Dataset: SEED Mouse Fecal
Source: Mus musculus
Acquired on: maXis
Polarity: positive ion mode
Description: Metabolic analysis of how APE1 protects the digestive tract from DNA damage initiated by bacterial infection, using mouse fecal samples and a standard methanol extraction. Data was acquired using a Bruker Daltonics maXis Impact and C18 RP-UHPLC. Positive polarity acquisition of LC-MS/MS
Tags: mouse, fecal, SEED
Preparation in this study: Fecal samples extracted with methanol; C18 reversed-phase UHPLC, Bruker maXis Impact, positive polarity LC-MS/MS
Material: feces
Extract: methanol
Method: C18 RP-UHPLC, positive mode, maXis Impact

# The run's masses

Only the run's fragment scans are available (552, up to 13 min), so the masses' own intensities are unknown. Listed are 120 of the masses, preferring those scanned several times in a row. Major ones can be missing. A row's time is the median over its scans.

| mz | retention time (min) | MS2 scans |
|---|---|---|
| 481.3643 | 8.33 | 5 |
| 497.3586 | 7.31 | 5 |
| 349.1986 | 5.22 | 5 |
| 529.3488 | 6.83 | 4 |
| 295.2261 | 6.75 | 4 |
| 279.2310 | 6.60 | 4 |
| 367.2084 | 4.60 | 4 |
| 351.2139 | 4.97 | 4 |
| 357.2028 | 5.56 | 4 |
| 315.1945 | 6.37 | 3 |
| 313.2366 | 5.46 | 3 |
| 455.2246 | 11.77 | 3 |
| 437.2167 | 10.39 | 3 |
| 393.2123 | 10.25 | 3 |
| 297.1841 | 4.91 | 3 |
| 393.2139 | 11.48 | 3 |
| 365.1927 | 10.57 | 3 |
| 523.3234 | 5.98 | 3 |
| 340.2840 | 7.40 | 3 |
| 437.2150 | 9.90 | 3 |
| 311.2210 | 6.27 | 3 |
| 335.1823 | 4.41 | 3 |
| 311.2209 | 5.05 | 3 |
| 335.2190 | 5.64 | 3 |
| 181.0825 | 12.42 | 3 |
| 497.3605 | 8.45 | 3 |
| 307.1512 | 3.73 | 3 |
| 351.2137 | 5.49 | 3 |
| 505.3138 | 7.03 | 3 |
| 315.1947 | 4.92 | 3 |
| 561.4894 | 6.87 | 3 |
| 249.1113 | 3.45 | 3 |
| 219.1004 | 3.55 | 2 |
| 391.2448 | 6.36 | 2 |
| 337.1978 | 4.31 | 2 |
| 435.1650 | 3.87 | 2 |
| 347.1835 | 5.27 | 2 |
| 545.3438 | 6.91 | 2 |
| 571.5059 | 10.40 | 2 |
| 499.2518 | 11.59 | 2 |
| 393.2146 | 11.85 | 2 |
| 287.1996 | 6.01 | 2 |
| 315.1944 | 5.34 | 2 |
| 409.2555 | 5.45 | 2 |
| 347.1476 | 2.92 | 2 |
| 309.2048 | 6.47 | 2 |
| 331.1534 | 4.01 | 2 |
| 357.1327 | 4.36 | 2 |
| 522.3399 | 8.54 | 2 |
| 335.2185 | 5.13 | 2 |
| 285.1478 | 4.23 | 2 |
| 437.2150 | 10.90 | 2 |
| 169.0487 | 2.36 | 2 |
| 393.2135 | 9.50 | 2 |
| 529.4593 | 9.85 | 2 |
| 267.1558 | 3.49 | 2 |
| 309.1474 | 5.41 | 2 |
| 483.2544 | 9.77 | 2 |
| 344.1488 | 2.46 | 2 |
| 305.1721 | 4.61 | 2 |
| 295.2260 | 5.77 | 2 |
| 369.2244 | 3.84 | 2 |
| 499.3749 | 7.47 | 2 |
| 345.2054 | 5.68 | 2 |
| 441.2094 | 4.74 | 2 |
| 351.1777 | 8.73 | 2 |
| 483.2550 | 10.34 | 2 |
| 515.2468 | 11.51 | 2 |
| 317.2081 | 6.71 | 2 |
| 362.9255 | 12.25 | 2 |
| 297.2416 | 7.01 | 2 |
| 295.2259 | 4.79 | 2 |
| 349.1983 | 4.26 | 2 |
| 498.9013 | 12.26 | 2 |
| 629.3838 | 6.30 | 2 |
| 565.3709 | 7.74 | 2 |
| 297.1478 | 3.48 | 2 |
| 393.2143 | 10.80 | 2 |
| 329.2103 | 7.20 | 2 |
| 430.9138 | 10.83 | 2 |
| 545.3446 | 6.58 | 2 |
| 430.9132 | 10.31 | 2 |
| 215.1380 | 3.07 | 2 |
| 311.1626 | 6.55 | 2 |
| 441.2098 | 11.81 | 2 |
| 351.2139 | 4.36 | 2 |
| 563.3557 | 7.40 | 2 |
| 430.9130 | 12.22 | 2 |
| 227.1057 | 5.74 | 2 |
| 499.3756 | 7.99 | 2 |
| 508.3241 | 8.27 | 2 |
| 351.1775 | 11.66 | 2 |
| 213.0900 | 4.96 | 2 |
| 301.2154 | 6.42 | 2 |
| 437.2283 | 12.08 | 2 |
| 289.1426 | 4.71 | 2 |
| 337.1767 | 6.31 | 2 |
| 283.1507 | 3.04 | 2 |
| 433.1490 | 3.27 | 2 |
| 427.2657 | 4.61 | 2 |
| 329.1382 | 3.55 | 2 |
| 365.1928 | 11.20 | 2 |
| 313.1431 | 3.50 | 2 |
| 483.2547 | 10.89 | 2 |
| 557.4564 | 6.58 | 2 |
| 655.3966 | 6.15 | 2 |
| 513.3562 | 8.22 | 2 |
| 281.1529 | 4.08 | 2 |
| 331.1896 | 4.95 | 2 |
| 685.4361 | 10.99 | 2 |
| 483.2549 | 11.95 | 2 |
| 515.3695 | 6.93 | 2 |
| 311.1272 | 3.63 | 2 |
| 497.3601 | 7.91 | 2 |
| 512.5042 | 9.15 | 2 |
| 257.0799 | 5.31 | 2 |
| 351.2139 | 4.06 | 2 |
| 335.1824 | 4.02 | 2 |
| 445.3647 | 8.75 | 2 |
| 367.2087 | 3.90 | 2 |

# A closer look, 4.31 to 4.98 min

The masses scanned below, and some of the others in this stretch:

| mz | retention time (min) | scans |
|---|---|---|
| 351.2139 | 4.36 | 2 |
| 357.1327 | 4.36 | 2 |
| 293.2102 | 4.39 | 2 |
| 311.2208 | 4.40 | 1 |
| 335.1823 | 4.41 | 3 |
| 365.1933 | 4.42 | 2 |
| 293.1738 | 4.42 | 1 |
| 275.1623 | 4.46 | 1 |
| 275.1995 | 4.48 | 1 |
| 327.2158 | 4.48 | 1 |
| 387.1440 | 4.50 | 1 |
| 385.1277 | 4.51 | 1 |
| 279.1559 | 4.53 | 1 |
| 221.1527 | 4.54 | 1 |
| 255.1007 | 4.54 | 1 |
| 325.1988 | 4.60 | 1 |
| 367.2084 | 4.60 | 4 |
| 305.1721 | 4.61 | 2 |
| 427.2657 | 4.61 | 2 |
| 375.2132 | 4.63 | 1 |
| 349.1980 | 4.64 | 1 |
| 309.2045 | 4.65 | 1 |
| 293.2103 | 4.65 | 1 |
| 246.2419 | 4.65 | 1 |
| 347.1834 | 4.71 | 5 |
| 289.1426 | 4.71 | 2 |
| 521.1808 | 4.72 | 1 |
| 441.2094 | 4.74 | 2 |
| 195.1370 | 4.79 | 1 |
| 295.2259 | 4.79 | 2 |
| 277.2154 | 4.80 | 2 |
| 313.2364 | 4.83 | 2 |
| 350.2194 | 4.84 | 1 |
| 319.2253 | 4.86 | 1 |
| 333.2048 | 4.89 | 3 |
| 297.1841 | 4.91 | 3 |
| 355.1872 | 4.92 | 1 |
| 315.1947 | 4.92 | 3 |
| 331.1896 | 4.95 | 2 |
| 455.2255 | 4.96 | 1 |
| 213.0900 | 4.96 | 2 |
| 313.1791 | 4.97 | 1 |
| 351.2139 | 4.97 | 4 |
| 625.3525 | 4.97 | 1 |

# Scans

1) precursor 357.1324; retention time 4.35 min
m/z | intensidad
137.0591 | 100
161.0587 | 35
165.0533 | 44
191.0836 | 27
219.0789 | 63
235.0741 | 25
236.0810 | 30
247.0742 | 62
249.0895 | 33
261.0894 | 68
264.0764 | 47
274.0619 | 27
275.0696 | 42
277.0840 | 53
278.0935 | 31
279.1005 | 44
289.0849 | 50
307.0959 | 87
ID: Composition C20H21O6+; not identified further.
Peak formulas, by exact mass:
m/z 137.0591 C8H9O2+
m/z 161.0587 C10H9O2+
m/z 165.0533 C9H9O3+
m/z 191.0836 C15H11+
m/z 219.0789 C16H11O+
m/z 235.0741 C16H11O2+
m/z 236.0810 C16H12O2+•
m/z 247.0742 C17H11O2+
m/z 249.0895 C17H13O2+
m/z 261.0894 C18H13O2+
m/z 264.0764 C17H12O3+•
m/z 274.0619 C18H10O3+•
m/z 275.0696 C18H11O3+
m/z 277.0840 C18H13O3+
m/z 279.1005 C18H15O3+ loss of C2H6O3
m/z 289.0849 C19H13O3+

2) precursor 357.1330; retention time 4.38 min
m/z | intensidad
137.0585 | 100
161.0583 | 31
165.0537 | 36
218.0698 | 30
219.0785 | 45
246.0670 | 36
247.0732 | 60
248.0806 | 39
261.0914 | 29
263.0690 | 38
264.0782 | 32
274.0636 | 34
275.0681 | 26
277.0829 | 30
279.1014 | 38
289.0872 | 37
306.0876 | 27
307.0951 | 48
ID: Composition C20H21O6+; not identified further.
Peak formulas, by exact mass:
m/z 137.0585 C8H9O2+
m/z 161.0583 C10H9O2+
m/z 165.0537 C9H9O3+
m/z 219.0785 C16H11O+
m/z 246.0670 C17H10O2+•
m/z 247.0732 C17H11O2+
m/z 263.0690 C17H11O3+
m/z 275.0681 C18H11O3+
m/z 306.0876 C19H14O4+•
m/z 307.0951 C19H15O4+

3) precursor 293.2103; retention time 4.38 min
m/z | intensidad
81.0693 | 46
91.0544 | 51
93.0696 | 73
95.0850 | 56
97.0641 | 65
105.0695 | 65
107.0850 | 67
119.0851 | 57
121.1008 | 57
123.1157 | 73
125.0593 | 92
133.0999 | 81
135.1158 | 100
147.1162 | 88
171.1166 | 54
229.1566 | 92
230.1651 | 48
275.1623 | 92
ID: Composition C18H29O3+; not identified further.
Peak formulas, by exact mass:
m/z 81.0693 C6H9+
m/z 91.0544 C7H7+
m/z 93.0696 C7H9+
m/z 95.0850 C7H11+
m/z 97.0641 C6H9O+
m/z 105.0695 C8H9+
m/z 107.0850 C8H11+
m/z 119.0851 C9H11+
m/z 123.1157 C9H15+
m/z 125.0593 C7H9O2+
m/z 135.1158 C10H15+
m/z 147.1162 C11H15+
m/z 229.1566 C16H21O+
m/z 230.1651 C16H22O+•

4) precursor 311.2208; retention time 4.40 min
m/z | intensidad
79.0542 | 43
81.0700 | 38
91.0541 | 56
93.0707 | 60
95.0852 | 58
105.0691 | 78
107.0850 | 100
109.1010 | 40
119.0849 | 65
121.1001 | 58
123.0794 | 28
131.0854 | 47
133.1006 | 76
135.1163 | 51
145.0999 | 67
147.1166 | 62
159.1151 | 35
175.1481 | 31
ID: Likely formula C18H30O4 ([M+H]+, ion C18H31O4+).
Peak formulas, by exact mass:
m/z 79.0542 C6H7+
m/z 81.0700 C6H9+
m/z 91.0541 C7H7+
m/z 95.0852 C7H11+
m/z 105.0691 C8H9+
m/z 107.0850 C8H11+
m/z 109.1010 C8H13+
m/z 119.0849 C9H11+
m/z 123.0794 C8H11O+
m/z 131.0854 C10H11+
m/z 135.1163 C10H15+
m/z 147.1166 C11H15+
m/z 159.1151 C12H15+
m/z 175.1481 C13H19+

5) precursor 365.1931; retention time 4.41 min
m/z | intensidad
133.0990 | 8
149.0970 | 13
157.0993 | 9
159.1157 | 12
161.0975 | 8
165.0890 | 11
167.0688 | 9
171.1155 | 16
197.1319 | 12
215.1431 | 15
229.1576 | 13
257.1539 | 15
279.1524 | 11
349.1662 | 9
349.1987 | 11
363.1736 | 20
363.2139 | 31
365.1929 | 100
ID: Small ions: 171.1155 C13H15+, 159.1157 C12H15+.

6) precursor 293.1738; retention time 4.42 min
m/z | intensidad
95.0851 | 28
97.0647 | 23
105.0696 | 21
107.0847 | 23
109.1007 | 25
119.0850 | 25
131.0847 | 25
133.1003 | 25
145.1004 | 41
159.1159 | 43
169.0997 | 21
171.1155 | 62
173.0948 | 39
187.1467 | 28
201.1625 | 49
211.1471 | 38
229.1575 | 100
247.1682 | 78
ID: Likely formula C17H24O4 ([M+H]+, ion C17H25O4+).
Peak formulas, by exact mass:
m/z 95.0851 C7H11+
m/z 97.0647 C6H9O+
m/z 105.0696 C8H9+
m/z 107.0847 C8H11+
m/z 109.1007 C8H13+
m/z 119.0850 C9H11+
m/z 131.0847 C10H11+
m/z 159.1159 C12H15+
m/z 171.1155 C13H15+
m/z 173.0948 C12H13O+
m/z 187.1467 C14H19+
m/z 201.1625 C15H21+ loss of C2H4O4
m/z 211.1471 C16H19+
m/z 229.1575 C16H21O+ loss of CH2O2 + H2O
m/z 247.1682 C16H23O2+ loss of CH2O2
Possible structures for C17H24O4 [M+H]+ (probability):
0.37 Aquilarabietic acid K, CC1(C(=O)O)CCCC2(C)C3CCC(=O)CC3C(=O)CC12
0.06 CC1(C(=O)O)CCCC2(C)C3CCC(=O)C(O)=C3CCC12
0.04 CC1(C(=O)O)CCCC2(C)C1CCC13OC1C(=O)CCC23
0.53 not listed

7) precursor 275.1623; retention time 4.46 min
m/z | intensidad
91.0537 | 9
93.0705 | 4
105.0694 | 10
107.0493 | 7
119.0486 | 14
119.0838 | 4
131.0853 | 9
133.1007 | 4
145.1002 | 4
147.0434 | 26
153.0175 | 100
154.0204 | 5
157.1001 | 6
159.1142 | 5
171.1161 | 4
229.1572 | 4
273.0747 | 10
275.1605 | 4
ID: Small ions: 157.1001 C12H13+, 105.0694 C8H9+, 91.0537 C7H7+.

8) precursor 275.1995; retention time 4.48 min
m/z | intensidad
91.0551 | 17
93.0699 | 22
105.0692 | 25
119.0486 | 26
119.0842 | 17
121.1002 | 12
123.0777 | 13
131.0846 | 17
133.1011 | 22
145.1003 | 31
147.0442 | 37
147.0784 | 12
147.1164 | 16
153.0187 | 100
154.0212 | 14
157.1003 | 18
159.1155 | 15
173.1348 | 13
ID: Comes out with scan 4, and the two masses fit one molecule, C18H30O4, as [M+H]+ there and [M+H-2H2O]+ here. So this ion is probably C18H27O2+.
Peak formulas, by exact mass:
m/z 93.0699 C7H9+
m/z 105.0692 C8H9+
m/z 119.0486 C8H7O+
m/z 119.0842 C9H11+
m/z 131.0846 C10H11+
m/z 147.0442 C9H7O2+
m/z 147.1164 C11H15+
m/z 157.1003 C12H13+
m/z 159.1155 C12H15+
Possible structures (probability):
0.07 Nandrolone, CC12CCC3C4CCC(=O)C=C4CCC3C1CCC2O as [M+H]+
0.03 FA 18:4+1O, CCC=CCC1C(=O)C=CC1CCCCCCCC(=O)O as [M+H-H2O]+
0.90 not listed

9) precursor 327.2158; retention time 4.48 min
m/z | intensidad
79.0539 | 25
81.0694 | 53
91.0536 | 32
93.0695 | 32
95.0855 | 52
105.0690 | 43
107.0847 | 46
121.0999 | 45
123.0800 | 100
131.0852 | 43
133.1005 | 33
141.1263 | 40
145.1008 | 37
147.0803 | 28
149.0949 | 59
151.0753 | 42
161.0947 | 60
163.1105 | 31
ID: Likely formula C18H30O5 ([M+H]+, ion C18H31O5+).
Peak formulas, by exact mass:
m/z 79.0539 C6H7+
m/z 81.0694 C6H9+
m/z 91.0536 C7H7+
m/z 93.0695 C7H9+
m/z 95.0855 C7H11+
m/z 105.0690 C8H9+
m/z 107.0847 C8H11+
m/z 123.0800 C8H11O+
m/z 131.0852 C10H11+
m/z 141.1263 C9H17O+
m/z 147.0803 C10H11O+
m/z 149.0949 C10H13O+
m/z 151.0753 C9H11O2+
m/z 161.0947 C11H13O+
m/z 163.1105 C11H15O+

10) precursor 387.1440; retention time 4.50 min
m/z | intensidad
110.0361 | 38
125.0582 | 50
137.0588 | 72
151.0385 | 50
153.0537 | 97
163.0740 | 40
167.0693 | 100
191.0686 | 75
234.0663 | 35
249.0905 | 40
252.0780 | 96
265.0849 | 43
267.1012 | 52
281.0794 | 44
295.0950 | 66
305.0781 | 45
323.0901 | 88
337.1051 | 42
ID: Small ions: 167.0693 C9H11O3+, 153.0537 C8H9O3+, 137.0588 C8H9O2+.

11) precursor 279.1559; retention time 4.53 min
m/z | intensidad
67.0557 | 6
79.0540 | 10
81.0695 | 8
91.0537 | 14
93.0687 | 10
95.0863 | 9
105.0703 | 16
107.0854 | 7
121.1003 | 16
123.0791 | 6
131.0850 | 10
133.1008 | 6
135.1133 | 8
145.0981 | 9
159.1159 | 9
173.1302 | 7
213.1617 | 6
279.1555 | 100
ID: Ion formula probably C14H24NaO4+. This spectrum alone may not be enough to confirm it.
Peak formulas, by exact mass:
m/z 79.0540 C6H7+
m/z 81.0695 C6H9+
m/z 91.0537 C7H7+
m/z 93.0687 C7H9+
m/z 107.0854 C8H11+
m/z 123.0791 C8H11O+
m/z 131.0850 C10H11+
m/z 159.1159 C12H15+
m/z 279.1555 precursor

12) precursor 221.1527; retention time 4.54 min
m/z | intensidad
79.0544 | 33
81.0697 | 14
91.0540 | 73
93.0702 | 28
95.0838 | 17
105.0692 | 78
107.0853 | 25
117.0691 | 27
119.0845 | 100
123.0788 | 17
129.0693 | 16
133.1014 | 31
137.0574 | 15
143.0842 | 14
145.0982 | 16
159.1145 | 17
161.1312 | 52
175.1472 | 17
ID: Likely formula C14H20O2 ([M+H]+, ion C14H21O2+).
Peak formulas, by exact mass:
m/z 79.0544 C6H7+
m/z 81.0697 C6H9+
m/z 91.0540 C7H7+
m/z 93.0702 C7H9+
m/z 105.0692 C8H9+
m/z 107.0853 C8H11+
m/z 117.0691 C9H9+
m/z 119.0845 C9H11+
m/z 123.0788 C8H11O+ loss of C6H10O
m/z 143.0842 C11H11+
m/z 161.1312 C12H17+ loss of C2H4O2
m/z 175.1472 C13H19+ loss of CH2O2
Possible structures for C14H20O2 [M+H]+ (probability):
0.11 C=C1CCC=C(C)CCC2CC(=O)OCC12
0.06 C=C1CCCC2(C)CC3OC(=O)CC3CC12
0.83 not listed

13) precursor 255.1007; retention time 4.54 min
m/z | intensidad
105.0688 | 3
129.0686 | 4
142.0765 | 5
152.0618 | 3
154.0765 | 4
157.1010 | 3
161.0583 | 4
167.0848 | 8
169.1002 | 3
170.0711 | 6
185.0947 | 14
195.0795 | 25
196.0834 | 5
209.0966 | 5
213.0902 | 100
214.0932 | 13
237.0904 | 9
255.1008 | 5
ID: Composition C16H15O3+; not identified further.
Peak formulas, by exact mass:
m/z 167.0848 C13H11+ loss of C3H4O3
m/z 185.0947 C13H13O+ loss of C3H2O2
m/z 195.0795 C14H11O+ loss of C2H4O2
m/z 213.0902 C14H13O2+ loss of C2H2O
m/z 237.0904 C16H13O2+ loss of H2O
m/z 255.1008 precursor

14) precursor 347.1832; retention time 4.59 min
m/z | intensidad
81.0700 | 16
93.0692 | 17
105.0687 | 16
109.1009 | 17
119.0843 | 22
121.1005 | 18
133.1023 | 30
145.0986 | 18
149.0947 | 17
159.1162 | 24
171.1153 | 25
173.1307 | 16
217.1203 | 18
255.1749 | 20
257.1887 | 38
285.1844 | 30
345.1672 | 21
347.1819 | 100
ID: Composition C20H27O5+; not identified further.
Peak formulas, by exact mass:
m/z 81.0700 C6H9+
m/z 93.0692 C7H9+
m/z 105.0687 C8H9+
m/z 109.1009 C8H13+
m/z 119.0843 C9H11+
m/z 149.0947 C10H13O+
m/z 159.1162 C12H15+
m/z 171.1153 C13H15+
m/z 173.1307 C13H17+
m/z 217.1203 C14H17O2+
m/z 257.1887 C18H25O+ loss of C2H2O4
m/z 347.1819 precursor

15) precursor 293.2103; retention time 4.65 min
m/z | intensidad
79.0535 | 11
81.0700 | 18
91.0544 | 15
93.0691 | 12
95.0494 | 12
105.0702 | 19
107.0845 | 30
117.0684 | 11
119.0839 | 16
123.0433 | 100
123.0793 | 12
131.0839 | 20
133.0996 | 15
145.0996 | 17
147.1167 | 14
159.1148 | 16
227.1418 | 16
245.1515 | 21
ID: Composition C18H29O3+; not identified further.
Peak formulas, by exact mass:
m/z 79.0535 C6H7+
m/z 81.0700 C6H9+
m/z 91.0544 C7H7+
m/z 93.0691 C7H9+
m/z 95.0494 C6H7O+
m/z 105.0702 C8H9+
m/z 107.0845 C8H11+
m/z 117.0684 C9H9+
m/z 119.0839 C9H11+
m/z 123.0433 C7H7O2+
m/z 123.0793 C8H11O+
m/z 131.0839 C10H11+
m/z 147.1167 C11H15+
m/z 227.1418 C16H19O+
m/z 245.1515 C16H21O2+

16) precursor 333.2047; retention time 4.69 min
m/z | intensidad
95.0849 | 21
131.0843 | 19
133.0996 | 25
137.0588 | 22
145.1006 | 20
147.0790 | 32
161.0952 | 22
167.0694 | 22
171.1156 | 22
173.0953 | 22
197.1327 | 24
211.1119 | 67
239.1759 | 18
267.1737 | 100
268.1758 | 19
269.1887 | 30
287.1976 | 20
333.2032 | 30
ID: Likely formula C20H28O4 ([M+H]+, ion C20H29O4+).
Peak formulas, by exact mass:
m/z 95.0849 C7H11+
m/z 131.0843 C10H11+
m/z 137.0588 C8H9O2+
m/z 147.0790 C10H11O+
m/z 161.0952 C11H13O+
m/z 167.0694 C9H11O3+
m/z 171.1156 C13H15+
m/z 173.0953 C12H13O+
m/z 267.1737 C19H23O+
m/z 269.1887 C19H25O+ loss of CH2O2 + H2O
m/z 333.2032 precursor

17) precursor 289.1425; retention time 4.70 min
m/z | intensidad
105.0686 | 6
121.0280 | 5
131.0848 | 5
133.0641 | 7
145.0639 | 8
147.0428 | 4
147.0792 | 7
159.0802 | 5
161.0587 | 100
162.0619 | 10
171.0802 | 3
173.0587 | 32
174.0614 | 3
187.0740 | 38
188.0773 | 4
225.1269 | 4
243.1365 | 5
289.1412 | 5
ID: Tentatively CC1(C(=O)O)CCCC2(C)c3ccc(O)cc3C(=O)CC12 (C17H20O4, [M+H]+).
Peak formulas, by exact mass:
m/z 105.0686 C8H9+
m/z 121.0280 C7H5O2+
m/z 131.0848 C10H11+
m/z 133.0641 C9H9O+
m/z 145.0639 C10H9O+
m/z 147.0792 C10H11O+
m/z 159.0802 C11H11O+
m/z 161.0587 C10H9O2+
m/z 173.0587 C11H9O2+
m/z 187.0740 C12H11O2+
m/z 243.1365 C16H19O2+ loss of CH2O2
m/z 289.1412 precursor
Possible structures for C17H20O4 [M+H]+ (probability):
0.62 CC1(C(=O)O)CCCC2(C)c3ccc(O)cc3C(=O)CC12
0.03 CC1(C(=O)O)CCCC2(C)c3cc(O)ccc3C(=O)CC12 (in silico)
0.35 not listed

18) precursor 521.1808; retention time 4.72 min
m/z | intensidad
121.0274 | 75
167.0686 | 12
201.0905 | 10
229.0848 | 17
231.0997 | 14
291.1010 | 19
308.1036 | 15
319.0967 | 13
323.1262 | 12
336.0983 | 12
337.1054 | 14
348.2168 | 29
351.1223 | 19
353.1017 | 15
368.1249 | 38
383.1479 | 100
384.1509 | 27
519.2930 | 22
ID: Composition C29H29O9+; not identified further.

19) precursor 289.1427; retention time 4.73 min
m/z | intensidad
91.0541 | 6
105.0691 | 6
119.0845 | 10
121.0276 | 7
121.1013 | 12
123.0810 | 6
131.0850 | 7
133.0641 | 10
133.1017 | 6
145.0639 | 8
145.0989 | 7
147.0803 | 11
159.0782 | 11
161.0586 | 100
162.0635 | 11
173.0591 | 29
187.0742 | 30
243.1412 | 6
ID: Likely formula C17H20O4 ([M+H]+, ion C17H21O4+).
Peak formulas, by exact mass:
m/z 91.0541 C7H7+
m/z 105.0691 C8H9+
m/z 119.0845 C9H11+
m/z 121.0276 C7H5O2+
m/z 131.0850 C10H11+
m/z 133.0641 C9H9O+
m/z 145.0639 C10H9O+
m/z 147.0803 C10H11O+
m/z 161.0586 C10H9O2+
m/z 173.0591 C11H9O2+
m/z 187.0742 C12H11O2+
Possible structures for C17H20O4 [M+H]+ (probability):
0.43 CC1(C(=O)O)CCCC2(C)c3ccc(O)cc3C(=O)CC12
0.03 CC1(C(=O)O)CCCC2(C)c3cc(O)ccc3C(=O)CC12 (in silico)
0.54 not listed

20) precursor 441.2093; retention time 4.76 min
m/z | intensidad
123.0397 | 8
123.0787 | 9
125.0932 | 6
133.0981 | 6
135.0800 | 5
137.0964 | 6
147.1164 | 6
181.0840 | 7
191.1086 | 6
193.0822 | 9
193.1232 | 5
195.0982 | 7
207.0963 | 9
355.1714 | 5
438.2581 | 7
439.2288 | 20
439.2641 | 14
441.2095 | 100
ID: Small ions: 147.1164 C11H15+, 135.0800 C9H11O+.

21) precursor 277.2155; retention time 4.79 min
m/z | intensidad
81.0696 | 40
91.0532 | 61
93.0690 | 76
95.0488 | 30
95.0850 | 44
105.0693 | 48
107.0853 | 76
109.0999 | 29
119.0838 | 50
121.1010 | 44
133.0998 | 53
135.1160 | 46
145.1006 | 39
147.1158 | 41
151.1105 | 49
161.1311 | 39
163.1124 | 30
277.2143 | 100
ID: Composition C18H29O2+; not identified further. Possibly formed in the source.
Peak formulas, by exact mass:
m/z 81.0696 C6H9+
m/z 91.0532 C7H7+
m/z 93.0690 C7H9+
m/z 95.0488 C6H7O+
m/z 95.0850 C7H11+
m/z 105.0693 C8H9+
m/z 107.0853 C8H11+
m/z 109.0999 C8H13+
m/z 135.1160 C10H15+
m/z 147.1158 C11H15+
m/z 151.1105 C10H15O+
m/z 161.1311 C12H17+
m/z 277.2143 precursor

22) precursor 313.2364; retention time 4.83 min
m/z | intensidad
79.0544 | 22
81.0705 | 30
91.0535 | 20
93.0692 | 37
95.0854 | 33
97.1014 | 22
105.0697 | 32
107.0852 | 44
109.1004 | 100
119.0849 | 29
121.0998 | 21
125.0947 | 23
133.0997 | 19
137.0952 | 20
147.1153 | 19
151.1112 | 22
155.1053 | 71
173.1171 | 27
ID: Composition C18H33O4+; not identified further.
Peak formulas, by exact mass:
m/z 79.0544 C6H7+
m/z 91.0535 C7H7+
m/z 93.0692 C7H9+
m/z 95.0854 C7H11+
m/z 97.1014 C7H13+
m/z 105.0697 C8H9+
m/z 107.0852 C8H11+
m/z 109.1004 C8H13+
m/z 119.0849 C9H11+
m/z 125.0947 C8H13O+
m/z 137.0952 C9H13O+
m/z 147.1153 C11H15+
m/z 151.1112 C10H15O+
m/z 155.1053 C9H15O2+
m/z 173.1171 C9H17O3+

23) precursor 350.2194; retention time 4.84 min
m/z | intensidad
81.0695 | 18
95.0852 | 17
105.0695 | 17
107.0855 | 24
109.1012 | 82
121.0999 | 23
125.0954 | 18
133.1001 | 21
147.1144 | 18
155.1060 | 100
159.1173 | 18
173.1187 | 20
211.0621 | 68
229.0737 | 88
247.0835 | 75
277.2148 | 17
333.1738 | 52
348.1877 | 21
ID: Small ions: 155.1060 C9H15O2+, 125.0954 C8H13O+, 105.0695 C8H9+, 95.0852 C7H11+, 81.0695 C6H9+.

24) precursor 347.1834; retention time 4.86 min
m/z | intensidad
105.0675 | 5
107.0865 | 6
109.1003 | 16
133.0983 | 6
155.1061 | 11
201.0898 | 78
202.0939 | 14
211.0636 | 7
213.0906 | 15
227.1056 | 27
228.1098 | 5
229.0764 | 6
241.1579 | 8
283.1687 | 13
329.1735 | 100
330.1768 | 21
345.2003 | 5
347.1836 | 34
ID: Likely formula C20H26O5 ([M+H]+, ion C20H27O5+).
Peak formulas, by exact mass:
m/z 109.1003 C8H13+
m/z 155.1061 C9H15O2+
m/z 201.0898 C13H13O2+
m/z 213.0906 C14H13O2+
m/z 227.1056 C15H15O2+
m/z 241.1579 C17H21O+
m/z 329.1735 C20H25O4+ loss of H2O
m/z 347.1836 precursor

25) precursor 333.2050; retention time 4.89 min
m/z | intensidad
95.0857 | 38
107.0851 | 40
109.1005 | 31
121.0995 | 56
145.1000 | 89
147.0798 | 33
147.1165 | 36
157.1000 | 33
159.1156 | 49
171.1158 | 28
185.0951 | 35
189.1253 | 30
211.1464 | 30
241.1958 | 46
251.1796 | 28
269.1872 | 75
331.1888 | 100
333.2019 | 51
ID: Small ions: 171.1158 C13H15+, 159.1156 C12H15+, 157.1000 C12H13+, 147.1165 C11H15+, 109.1005 C8H13+, 107.0851 C8H11+.

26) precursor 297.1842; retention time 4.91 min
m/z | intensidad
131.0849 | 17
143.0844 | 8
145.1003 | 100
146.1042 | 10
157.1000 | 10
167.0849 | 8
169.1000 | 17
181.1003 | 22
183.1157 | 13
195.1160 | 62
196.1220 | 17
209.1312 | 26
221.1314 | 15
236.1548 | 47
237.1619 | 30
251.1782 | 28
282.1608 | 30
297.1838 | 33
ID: Composition C20H25O2+; not identified further.
Peak formulas, by exact mass:
m/z 131.0849 C10H11+
m/z 143.0844 C11H11+
m/z 157.1000 C12H13+
m/z 167.0849 C13H11+
m/z 169.1000 C13H13+
m/z 181.1003 C14H13+
m/z 183.1157 C14H15+
m/z 195.1160 C15H15+
m/z 209.1312 C16H17+ loss of C4H8O2
m/z 221.1314 C17H17+ loss of C3H8O2
m/z 236.1548 C18H20+•
m/z 237.1619 C18H21+ loss of C2H4O2
m/z 251.1782 C19H23+ loss of CH2O2
m/z 282.1608 C19H22O2+•
m/z 297.1838 precursor

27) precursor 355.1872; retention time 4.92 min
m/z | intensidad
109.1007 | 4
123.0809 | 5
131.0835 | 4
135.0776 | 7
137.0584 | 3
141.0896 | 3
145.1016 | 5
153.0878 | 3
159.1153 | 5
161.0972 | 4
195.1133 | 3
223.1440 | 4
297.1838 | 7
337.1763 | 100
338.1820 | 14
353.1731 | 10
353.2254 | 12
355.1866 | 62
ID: Likely formula C20H28O4 ([M+Na]+, ion C20H28NaO4+).
Peak formulas, by exact mass:
m/z 109.1007 C8H13+
m/z 135.0776 C7H12NaO+
m/z 159.1153 C12H15+
m/z 297.1838 C20H25O2+
m/z 337.1763 C20H26NaO3+ loss of H2O
m/z 355.1866 precursor

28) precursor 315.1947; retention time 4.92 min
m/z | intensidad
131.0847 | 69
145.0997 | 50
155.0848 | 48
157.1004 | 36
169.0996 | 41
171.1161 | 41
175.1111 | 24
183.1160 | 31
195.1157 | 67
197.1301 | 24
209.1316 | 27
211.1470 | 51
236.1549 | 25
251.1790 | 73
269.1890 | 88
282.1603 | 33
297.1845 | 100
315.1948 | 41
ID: Composition C20H27O3+; not identified further. Likely class: Prenol lipids.
Peak formulas, by exact mass:
m/z 131.0847 C10H11+
m/z 155.0848 C12H11+
m/z 157.1004 C12H13+
m/z 169.0996 C13H13+
m/z 171.1161 C13H15+
m/z 175.1111 C12H15O+
m/z 183.1160 C14H15+
m/z 195.1157 C15H15+
m/z 209.1316 C16H17+
m/z 211.1470 C16H19+
m/z 236.1549 C18H20+•
m/z 251.1790 C19H23+ loss of CH2O2 + H2O
m/z 269.1890 C19H25O+ loss of CH2O2
m/z 282.1603 C19H22O2+•
m/z 315.1948 precursor
Possible structures for C20H28O4 [M+H-H2O]+ (probability):
0.16 CC(C)(O)c1ccc2c(c1)C(O)CC1C(C)(C(=O)O)CCCC21C
0.84 not listed

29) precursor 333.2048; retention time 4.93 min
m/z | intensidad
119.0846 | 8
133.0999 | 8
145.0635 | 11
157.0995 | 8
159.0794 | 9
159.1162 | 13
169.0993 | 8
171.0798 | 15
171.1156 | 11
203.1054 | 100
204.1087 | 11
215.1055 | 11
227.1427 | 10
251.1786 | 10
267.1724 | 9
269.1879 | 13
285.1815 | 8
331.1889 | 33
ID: Composition C20H29O4+; not identified further.
Peak formulas, by exact mass:
m/z 119.0846 C9H11+
m/z 145.0635 C10H9O+
m/z 157.0995 C12H13+
m/z 159.0794 C11H11O+
m/z 159.1162 C12H15+
m/z 169.0993 C13H13+
m/z 171.0798 C12H11O+
m/z 171.1156 C13H15+
m/z 203.1054 C13H15O2+
m/z 215.1055 C14H15O2+
m/z 227.1427 C16H19O+
m/z 251.1786 C19H23+
m/z 267.1724 C19H23O+
m/z 269.1879 C19H25O+ loss of CH2O2 + H2O

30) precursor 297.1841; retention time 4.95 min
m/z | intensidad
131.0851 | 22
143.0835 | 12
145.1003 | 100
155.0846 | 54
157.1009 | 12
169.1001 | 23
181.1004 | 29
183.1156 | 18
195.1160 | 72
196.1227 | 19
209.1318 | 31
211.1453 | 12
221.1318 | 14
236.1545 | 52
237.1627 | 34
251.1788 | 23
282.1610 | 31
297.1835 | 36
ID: Composition C20H25O2+; not identified further.
Peak formulas, by exact mass:
m/z 131.0851 C10H11+
m/z 155.0846 C12H11+
m/z 157.1009 C12H13+
m/z 169.1001 C13H13+
m/z 181.1004 C14H13+
m/z 183.1156 C14H15+
m/z 195.1160 C15H15+
m/z 196.1227 C15H16+•
m/z 209.1318 C16H17+ loss of C4H8O2
m/z 221.1318 C17H17+ loss of C3H8O2
m/z 236.1545 C18H20+•
m/z 237.1627 C18H21+ loss of C2H4O2
m/z 251.1788 C19H23+ loss of CH2O2
m/z 297.1835 precursor

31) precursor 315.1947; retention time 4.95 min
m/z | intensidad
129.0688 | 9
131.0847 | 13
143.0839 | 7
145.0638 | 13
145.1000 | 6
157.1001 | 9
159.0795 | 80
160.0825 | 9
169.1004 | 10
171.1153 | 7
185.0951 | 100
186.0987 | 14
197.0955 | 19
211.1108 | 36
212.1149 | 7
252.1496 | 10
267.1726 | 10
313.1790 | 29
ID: Composition C20H27O3+; not identified further.
Peak formulas, by exact mass:
m/z 129.0688 C10H9+
m/z 131.0847 C10H11+
m/z 143.0839 C11H11+
m/z 145.0638 C10H9O+
m/z 157.1001 C12H13+
m/z 159.0795 C11H11O+
m/z 169.1004 C13H13+
m/z 171.1153 C13H15+
m/z 185.0951 C13H13O+
m/z 197.0955 C14H13O+
m/z 211.1108 C15H15O+
m/z 267.1726 C19H23O+ loss of CH4O2

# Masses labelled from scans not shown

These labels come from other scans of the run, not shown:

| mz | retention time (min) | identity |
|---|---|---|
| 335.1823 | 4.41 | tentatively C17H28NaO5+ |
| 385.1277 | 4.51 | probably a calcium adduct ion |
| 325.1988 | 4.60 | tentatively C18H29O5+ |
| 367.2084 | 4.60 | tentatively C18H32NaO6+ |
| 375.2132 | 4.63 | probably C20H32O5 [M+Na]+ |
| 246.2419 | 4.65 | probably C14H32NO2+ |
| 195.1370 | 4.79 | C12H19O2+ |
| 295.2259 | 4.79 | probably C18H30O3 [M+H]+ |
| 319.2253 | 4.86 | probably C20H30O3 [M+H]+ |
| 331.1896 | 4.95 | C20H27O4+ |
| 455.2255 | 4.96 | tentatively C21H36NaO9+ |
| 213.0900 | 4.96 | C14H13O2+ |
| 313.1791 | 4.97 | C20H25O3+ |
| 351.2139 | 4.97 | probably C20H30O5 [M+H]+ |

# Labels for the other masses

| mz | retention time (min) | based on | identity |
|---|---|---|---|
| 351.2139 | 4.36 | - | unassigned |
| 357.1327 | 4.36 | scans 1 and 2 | C20H21O6+ |
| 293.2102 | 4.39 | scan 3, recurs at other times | C18H29O3+ (perhaps background, or a peak's tail) |
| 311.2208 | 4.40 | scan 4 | probably C18H30O4 [M+H]+ |
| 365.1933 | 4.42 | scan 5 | unassigned |
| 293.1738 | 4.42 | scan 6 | probably C17H24O4 [M+H]+ |
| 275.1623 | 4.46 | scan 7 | unassigned |
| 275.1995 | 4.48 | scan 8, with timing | probably [M+H-2H2O]+ of the molecule that gives 311.2208 (C18H30O4) |
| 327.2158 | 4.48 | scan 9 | probably C18H30O5 [M+H]+ |
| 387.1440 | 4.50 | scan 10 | unassigned |
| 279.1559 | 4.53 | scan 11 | tentatively C14H24NaO4+ |
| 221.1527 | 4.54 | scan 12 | probably C14H20O2 [M+H]+ |
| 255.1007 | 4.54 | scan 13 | C16H15O3+ |
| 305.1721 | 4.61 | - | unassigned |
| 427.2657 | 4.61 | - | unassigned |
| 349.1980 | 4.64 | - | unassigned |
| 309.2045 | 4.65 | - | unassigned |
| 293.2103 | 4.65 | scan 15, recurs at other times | C18H29O3+ (perhaps background, or a peak's tail) |
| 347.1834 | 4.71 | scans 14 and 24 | probably C20H26O5 [M+H]+ |
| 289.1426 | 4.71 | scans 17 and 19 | tentatively CC1(C(=O)O)CCCC2(C)c3ccc(O)cc3C(=O)CC12, C17H20O4 [M+H]+ |
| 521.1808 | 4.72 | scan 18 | probably C29H29O9+ |
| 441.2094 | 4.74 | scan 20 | unassigned |
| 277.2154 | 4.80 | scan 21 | C18H29O2+ |
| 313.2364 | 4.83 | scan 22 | C18H33O4+ |
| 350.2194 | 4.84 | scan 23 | unassigned |
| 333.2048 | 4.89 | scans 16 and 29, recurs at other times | probably C20H28O4 [M+H]+ (perhaps background, or a peak's tail) |
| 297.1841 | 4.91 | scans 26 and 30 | C20H25O2+ |
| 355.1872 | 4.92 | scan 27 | probably C20H28O4 [M+Na]+ |
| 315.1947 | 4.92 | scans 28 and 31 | C20H27O3+ |
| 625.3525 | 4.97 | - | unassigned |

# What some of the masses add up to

- At 4.40 min, 2 masses probably come from one molecule, C18H30O4: 311.2208 [M+H]+ and 275.1995 [M+H-2H2O]+.